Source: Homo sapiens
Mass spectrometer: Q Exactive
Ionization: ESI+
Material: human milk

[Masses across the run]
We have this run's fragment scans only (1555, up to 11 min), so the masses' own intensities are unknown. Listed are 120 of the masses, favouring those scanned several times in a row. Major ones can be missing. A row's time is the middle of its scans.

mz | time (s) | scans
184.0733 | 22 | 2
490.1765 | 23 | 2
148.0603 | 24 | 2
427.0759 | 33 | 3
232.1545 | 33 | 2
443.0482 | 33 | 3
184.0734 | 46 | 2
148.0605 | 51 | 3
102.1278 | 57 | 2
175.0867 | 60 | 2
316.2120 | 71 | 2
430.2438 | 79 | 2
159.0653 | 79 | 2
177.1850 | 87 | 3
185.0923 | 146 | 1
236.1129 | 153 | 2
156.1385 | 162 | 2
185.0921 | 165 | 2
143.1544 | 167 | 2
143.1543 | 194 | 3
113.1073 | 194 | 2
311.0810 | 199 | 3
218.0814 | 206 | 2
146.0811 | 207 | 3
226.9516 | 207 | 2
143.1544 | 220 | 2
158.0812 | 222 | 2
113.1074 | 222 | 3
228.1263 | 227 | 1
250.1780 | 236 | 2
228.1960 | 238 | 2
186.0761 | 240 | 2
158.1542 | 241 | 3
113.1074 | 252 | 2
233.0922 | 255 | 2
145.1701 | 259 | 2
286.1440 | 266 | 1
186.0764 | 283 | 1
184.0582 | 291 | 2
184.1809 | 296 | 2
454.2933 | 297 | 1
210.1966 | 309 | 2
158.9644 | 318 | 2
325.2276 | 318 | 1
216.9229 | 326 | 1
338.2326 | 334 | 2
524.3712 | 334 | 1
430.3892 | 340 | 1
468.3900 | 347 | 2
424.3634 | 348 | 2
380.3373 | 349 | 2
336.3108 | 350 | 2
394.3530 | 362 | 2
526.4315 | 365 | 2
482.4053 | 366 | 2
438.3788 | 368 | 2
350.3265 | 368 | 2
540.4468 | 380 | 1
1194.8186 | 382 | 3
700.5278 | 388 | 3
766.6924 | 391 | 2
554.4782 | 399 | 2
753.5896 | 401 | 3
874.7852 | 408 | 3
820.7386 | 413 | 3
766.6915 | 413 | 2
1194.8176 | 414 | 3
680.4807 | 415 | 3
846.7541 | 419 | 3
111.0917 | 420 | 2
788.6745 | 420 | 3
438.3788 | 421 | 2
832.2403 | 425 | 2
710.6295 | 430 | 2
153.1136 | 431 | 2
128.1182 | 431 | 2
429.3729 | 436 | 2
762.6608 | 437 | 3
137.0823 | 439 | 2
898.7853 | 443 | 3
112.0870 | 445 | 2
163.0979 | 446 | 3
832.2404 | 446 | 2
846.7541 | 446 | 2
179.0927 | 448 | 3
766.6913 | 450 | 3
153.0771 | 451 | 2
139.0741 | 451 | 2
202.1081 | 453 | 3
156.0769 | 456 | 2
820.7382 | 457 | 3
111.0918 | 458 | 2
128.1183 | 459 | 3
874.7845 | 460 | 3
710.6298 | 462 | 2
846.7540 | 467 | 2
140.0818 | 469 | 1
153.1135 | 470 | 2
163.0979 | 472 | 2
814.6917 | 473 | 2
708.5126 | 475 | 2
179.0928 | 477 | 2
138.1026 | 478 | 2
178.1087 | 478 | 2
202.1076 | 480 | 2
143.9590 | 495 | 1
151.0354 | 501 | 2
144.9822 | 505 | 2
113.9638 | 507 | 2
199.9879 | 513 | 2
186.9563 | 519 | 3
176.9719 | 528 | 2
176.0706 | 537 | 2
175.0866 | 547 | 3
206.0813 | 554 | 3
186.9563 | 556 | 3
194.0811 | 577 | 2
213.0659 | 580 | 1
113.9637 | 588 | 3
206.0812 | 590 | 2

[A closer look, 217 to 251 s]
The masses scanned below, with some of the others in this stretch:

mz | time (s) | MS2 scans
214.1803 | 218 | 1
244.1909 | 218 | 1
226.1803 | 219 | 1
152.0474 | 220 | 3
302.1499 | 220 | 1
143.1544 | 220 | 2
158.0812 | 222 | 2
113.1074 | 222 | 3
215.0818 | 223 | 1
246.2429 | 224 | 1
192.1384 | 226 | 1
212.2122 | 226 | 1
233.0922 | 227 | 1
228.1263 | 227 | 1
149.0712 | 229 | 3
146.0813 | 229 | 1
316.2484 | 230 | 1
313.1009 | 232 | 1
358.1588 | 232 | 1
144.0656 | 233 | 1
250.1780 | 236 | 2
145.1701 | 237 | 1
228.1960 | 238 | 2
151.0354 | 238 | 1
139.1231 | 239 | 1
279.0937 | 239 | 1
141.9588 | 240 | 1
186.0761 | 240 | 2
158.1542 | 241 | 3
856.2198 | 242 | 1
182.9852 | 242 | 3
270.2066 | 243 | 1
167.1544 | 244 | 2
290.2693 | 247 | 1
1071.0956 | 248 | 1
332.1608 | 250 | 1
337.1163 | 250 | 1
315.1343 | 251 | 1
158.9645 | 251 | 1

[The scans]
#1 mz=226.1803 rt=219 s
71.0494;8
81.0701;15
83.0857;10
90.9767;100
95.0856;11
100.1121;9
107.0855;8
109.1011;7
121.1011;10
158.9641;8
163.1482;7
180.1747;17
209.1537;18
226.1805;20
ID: Best ion formula, uncertain: C13H24NO2+. Much of the strong signal is not assigned to this ion.

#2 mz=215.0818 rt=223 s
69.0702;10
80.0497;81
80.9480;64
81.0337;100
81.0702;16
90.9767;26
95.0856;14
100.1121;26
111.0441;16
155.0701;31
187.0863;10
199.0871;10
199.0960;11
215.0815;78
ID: Ion formula C12H11N2O2+; adduct and structure open. This scan alone may not settle the call.

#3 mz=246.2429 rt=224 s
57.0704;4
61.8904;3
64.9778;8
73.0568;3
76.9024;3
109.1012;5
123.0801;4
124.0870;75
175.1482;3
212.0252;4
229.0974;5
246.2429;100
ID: Ion formula C14H32NO2+; adduct and structure open. This scan alone may not settle the call.

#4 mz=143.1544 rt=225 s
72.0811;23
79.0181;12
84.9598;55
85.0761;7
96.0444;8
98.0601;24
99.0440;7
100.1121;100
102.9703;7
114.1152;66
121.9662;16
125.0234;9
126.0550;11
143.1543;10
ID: C8H19N2+; most likely C8H18N2 as [M+H]+. No structure assigned.
Fragment ions:
- 72.0811 = C4H10N+ loss of C4H9N
- 85.0761 = C4H9N2+ loss of C4H10
- 100.1121 = C6H14N+ loss of C2H5N
- 143.1543 = C8H19N2+ (precursor)

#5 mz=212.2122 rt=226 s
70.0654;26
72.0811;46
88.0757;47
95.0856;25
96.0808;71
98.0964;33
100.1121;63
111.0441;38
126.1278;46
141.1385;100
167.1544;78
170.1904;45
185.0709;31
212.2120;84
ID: C12H26N3+; most likely C12H25N3 as [M+H]+. No structure assigned. This scan alone may not settle the call.
Fragment ions:
- 70.0654 = C4H8N+
- 72.0811 = C4H10N+
- 95.0856 = C7H11+
- 96.0808 = C6H10N+
- 98.0964 = C6H12N+
- 100.1121 = C6H14N+
- 126.1278 = C8H16N+ loss of C4H10N2
- 141.1385 = C8H17N2+ loss of C4H9N
- 167.1544 = C10H19N2+ loss of C2H7N
- 170.1904 = C11H24N+ loss of CH2N2
- 212.2120 = C12H26N3+ (precursor)

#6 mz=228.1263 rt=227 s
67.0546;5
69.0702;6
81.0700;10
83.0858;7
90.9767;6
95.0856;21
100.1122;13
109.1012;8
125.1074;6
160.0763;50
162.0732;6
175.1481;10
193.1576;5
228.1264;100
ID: By mass alone: 125.1074 C7H13N2+, 109.1012 C8H13+, 100.1122 C6H14N+, 95.0856 C7H11+, 83.0858 C6H11+, 81.0700 C6H9+, 69.0702 C5H9+, 67.0546 C5H7+. Tentative formulas, best first: C11H19ClN3+, score 0.13. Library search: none.

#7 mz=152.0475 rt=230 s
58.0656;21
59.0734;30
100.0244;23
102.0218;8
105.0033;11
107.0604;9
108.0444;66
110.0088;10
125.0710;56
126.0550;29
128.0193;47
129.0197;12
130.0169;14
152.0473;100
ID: By mass alone: 108.0444 C6H6NO+, 58.0656 C3H8N+. No confident formula. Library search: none.

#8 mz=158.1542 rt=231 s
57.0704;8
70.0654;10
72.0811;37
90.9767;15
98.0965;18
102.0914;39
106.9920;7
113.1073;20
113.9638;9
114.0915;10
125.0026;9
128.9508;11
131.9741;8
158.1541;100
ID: C9H20NO+; most likely C9H19NO as [M+H]+. No structure assigned.
Fragment ions:
- 57.0704 = C4H9+
- 70.0654 = C4H8N+ loss of C5H12O
- 72.0811 = C4H10N+ loss of C5H10O
- 98.0965 = C6H12N+ loss of C3H8O
- 102.0914 = C5H12NO+ loss of C4H8
- 114.0915 = C6H12NO+ loss of C3H8
- 158.1541 = C9H20NO+ (precursor)
Possible structures for C9H19NO [M+H]+ (probability):
- 11% N-(2-methylpropyl)pentanamide, CCCCC(=O)NCC(C)C
- 8% 3-methyl-N-(2-methylpropyl)butanamide, CC(C)CNC(=O)CC(C)C
- 4% N,N-dibutylformamide, CCCCN(C=O)CCCC
- 77% not listed

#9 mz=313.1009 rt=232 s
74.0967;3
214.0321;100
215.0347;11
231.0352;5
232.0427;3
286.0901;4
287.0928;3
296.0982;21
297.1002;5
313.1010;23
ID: Best ion formula, uncertain: C17H17N2O2S+.
Fragment ions:
- 214.0321 = C12H8NOS+ loss of C5H9NO
- 286.0901 = C16H16NO2S+ loss of HCN
- 296.0982 = C17H16N2OS+•
- 313.1010 = C17H17N2O2S+ (precursor)

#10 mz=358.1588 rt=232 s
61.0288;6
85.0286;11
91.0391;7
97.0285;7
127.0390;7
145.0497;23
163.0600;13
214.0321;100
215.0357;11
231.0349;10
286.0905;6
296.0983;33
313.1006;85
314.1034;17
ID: Losses from the precursor: C2H7N to 313.1006. Tentative formulas, best first: C19H24N3O2S+, score 0.71. If right, neutral C19H23N3O2S, [M+H]+. If C19H24N3O2S+: assigned ions: 313.1006 C17H17N2O2S+, 286.0905 C16H16NO2S+, 214.0321 C12H8NOS+, 97.0285 C5H5O2+, 85.0286 C4H5O2+, 61.0288 C2H5O2+. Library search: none.

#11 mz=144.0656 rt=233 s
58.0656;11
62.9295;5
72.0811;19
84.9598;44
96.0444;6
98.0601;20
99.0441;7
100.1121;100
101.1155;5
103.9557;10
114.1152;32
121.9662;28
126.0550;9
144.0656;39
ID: Ion formula C6H10NO3+; adduct and structure open. This ion alone may not settle the call. Much of the strong signal is not assigned to this ion.

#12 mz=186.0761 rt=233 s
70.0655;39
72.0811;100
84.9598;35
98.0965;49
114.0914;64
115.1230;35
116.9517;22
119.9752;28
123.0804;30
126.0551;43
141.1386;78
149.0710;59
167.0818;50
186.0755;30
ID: Best ion formula, uncertain: C8H12NO4+.

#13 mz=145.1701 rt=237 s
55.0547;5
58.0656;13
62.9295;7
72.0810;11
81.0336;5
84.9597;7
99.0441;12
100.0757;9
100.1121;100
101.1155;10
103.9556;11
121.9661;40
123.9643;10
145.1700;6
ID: C8H21N2+; most likely C8H20N2 as [M+H]+. No structure assigned.
Fragment ions:
- 55.0547 = C4H7+
- 58.0656 = C3H8N+ loss of C5H13N
- 72.0810 = C4H10N+ loss of C4H11N
- 100.1121 = C6H14N+ loss of C2H7N
- 145.1700 = C8H21N2+ (precursor)
Possible structures for C8H20N2 [M+H]+ (probability):
- 32% N,N'-diethylbutane-1,4-diamine, CCNCCCCNCC
- 68% not listed

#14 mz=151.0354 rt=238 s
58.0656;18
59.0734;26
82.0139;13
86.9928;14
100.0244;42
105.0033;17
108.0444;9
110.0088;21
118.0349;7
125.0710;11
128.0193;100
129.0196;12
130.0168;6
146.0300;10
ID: Probably not a sample metabolite as such: magnesium adduct ion, MgC5H7N2O2+. This scan alone may not settle the call.

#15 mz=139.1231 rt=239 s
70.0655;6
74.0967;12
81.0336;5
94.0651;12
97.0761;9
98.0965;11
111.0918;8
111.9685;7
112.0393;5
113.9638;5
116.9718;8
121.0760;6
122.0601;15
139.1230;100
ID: Best ion formula, uncertain: C8H15N2+.

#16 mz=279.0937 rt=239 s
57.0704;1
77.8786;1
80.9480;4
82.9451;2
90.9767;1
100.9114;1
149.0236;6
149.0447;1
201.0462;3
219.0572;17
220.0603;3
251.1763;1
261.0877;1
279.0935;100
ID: Best ion formula, uncertain: C18H16OP+.

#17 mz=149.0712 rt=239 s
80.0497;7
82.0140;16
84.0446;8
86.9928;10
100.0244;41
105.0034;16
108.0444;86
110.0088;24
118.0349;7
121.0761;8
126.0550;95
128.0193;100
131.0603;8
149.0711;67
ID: Ion formula C8H9N2O+; adduct and structure open. This scan alone may not settle the call. Much of the strong signal is not assigned to this ion.

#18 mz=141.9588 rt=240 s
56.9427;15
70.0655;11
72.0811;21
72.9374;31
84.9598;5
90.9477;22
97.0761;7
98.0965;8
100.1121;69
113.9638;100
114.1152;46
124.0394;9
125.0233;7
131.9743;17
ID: Likely inorganic or metal-containing ion.

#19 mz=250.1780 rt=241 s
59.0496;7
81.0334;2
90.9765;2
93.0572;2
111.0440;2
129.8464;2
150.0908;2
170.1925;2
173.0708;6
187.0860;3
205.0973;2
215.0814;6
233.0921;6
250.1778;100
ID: Ion formula C13H25NNaO2+; adduct and structure open. This ion alone may not settle the call.

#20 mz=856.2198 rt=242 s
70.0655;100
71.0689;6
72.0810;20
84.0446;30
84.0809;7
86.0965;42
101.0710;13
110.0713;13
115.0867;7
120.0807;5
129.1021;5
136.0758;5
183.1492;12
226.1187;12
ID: By mass alone: 136.0758 C8H10NO+, 129.1021 C6H13N2O+, 120.0807 C8H10N+, 115.0867 C5H11N2O+, 110.0713 C5H8N3+, 101.0710 C4H9N2O+, 86.0965 C5H12N+, 84.0809 C5H10N+, 84.0446 C4H6NO+, 72.0810 C4H10N+, 70.0655 C4H8N+. Often a marker: 86.0965 (leucine or isoleucine immonium), 84.0446 (glutamate or glutamine fragment), 70.0655 (proline immonium); isomers are possible. No confident formula. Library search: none.

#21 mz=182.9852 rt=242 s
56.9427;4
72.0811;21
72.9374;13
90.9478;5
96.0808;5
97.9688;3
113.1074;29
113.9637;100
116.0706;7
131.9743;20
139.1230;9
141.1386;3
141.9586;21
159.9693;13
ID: Likely inorganic or metal-containing ion.

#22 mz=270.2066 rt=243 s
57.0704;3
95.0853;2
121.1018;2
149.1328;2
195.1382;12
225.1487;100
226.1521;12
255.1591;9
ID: Best ion formula, uncertain: C15H28NO3+.
Fragment ions:
- 195.1382 = C12H19O2+ loss of C3H9NO
- 225.1487 = C13H21O3+ loss of C2H7N

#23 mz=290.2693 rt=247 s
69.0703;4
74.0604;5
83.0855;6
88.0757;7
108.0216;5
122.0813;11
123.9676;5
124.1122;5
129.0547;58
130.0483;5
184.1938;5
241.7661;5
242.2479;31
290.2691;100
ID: Best ion formula, uncertain: C16H36NO3+.

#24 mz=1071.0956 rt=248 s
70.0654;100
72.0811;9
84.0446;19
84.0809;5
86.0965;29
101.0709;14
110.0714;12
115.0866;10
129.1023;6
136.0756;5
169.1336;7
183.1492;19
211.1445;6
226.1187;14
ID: By mass alone: 169.1336 C9H17N2O+, 129.1023 C6H13N2O+, 115.0866 C5H11N2O+, 110.0714 C5H8N3+, 101.0709 C4H9N2O+, 86.0965 C5H12N+, 84.0809 C5H10N+, 84.0446 C4H6NO+, 72.0811 C4H10N+, 70.0654 C4H8N+. Often a marker: 86.0965 (leucine or isoleucine immonium), 84.0446 (glutamate or glutamine fragment), 70.0654 (proline immonium); isomers are possible. No confident formula. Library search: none.

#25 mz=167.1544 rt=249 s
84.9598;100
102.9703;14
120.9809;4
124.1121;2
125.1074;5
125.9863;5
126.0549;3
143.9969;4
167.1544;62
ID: Best ion formula, uncertain: C10H19N2+. This ion alone may not settle the call. Much of the strong signal is not assigned to this ion.

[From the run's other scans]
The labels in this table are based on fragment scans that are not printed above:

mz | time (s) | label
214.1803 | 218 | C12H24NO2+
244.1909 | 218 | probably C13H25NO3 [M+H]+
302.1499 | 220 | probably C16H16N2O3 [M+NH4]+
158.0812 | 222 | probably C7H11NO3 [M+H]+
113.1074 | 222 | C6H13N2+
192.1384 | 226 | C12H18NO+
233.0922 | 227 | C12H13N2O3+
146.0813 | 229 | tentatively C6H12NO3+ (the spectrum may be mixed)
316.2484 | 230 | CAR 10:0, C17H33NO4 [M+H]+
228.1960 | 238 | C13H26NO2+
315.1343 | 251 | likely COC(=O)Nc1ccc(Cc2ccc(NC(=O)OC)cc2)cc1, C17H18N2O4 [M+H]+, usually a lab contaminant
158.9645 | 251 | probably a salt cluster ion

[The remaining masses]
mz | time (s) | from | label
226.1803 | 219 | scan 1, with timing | probably [M+H-H2O]+ of the molecule that gives 244.1909 (C13H25NO3)
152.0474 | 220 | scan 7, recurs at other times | unlabelled (perhaps background, or a peak's tail)
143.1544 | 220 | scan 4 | probably C8H18N2 [M+H]+
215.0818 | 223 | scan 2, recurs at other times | probably C12H11N2O2+ (perhaps background, or a peak's tail)
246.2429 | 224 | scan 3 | probably C14H32NO2+
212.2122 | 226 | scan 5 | probably C12H25N3 [M+H]+
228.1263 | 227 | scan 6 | unlabelled
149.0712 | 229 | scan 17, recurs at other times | probably C8H9N2O+ (the spectrum may be mixed) (perhaps background, or a peak's tail)
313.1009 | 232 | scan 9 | tentatively C17H17N2O2S+
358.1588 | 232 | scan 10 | unlabelled
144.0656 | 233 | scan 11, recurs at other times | probably C6H10NO3+ (the spectrum may be mixed) (perhaps background, or a peak's tail)
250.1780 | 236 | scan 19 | probably C13H25NNaO2+
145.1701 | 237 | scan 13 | probably C8H20N2 [M+H]+
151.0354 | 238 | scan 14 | probably a magnesium adduct ion
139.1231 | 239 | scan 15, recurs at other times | tentatively C8H15N2+ (perhaps background, or a peak's tail)
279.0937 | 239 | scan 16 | tentatively C18H16OP+
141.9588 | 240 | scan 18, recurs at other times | probably an inorganic or metal-containing ion (perhaps background, or a peak's tail)
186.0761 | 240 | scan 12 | tentatively C8H12NO4+
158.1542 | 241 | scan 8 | probably C9H19NO [M+H]+
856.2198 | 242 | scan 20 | unlabelled
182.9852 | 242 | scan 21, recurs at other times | probably an inorganic or metal-containing ion (perhaps background, or a peak's tail)
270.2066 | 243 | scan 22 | tentatively C15H28NO3+
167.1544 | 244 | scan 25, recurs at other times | tentatively C10H19N2+ (the spectrum may be mixed) (perhaps background, or a peak's tail)
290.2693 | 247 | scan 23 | tentatively C16H36NO3+
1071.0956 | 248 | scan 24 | unlabelled
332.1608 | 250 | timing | probably [M+NH4]+ of the molecule that gives 315.1343 (likely COC(=O)Nc1ccc(Cc2ccc(NC(=O)OC)cc2)cc1), usually a lab contaminant
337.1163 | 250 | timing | probably [M+Na]+ of the molecule that gives 315.1343 (likely COC(=O)Nc1ccc(Cc2ccc(NC(=O)OC)cc2)cc1), usually a lab contaminant

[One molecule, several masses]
- At 218 s, 2 masses probably come from one molecule, C13H25NO3: 244.1909 [M+H]+ and 226.1803 [M+H-H2O]+.
- At 251 s, 3 masses probably come from one molecule, likely COC(=O)Nc1ccc(Cc2ccc(NC(=O)OC)cc2)cc1 (C17H18N2O4), usually a lab contaminant: 315.1343 [M+H]+, 337.1163 [M+Na]+ and 332.1608 [M+NH4]+.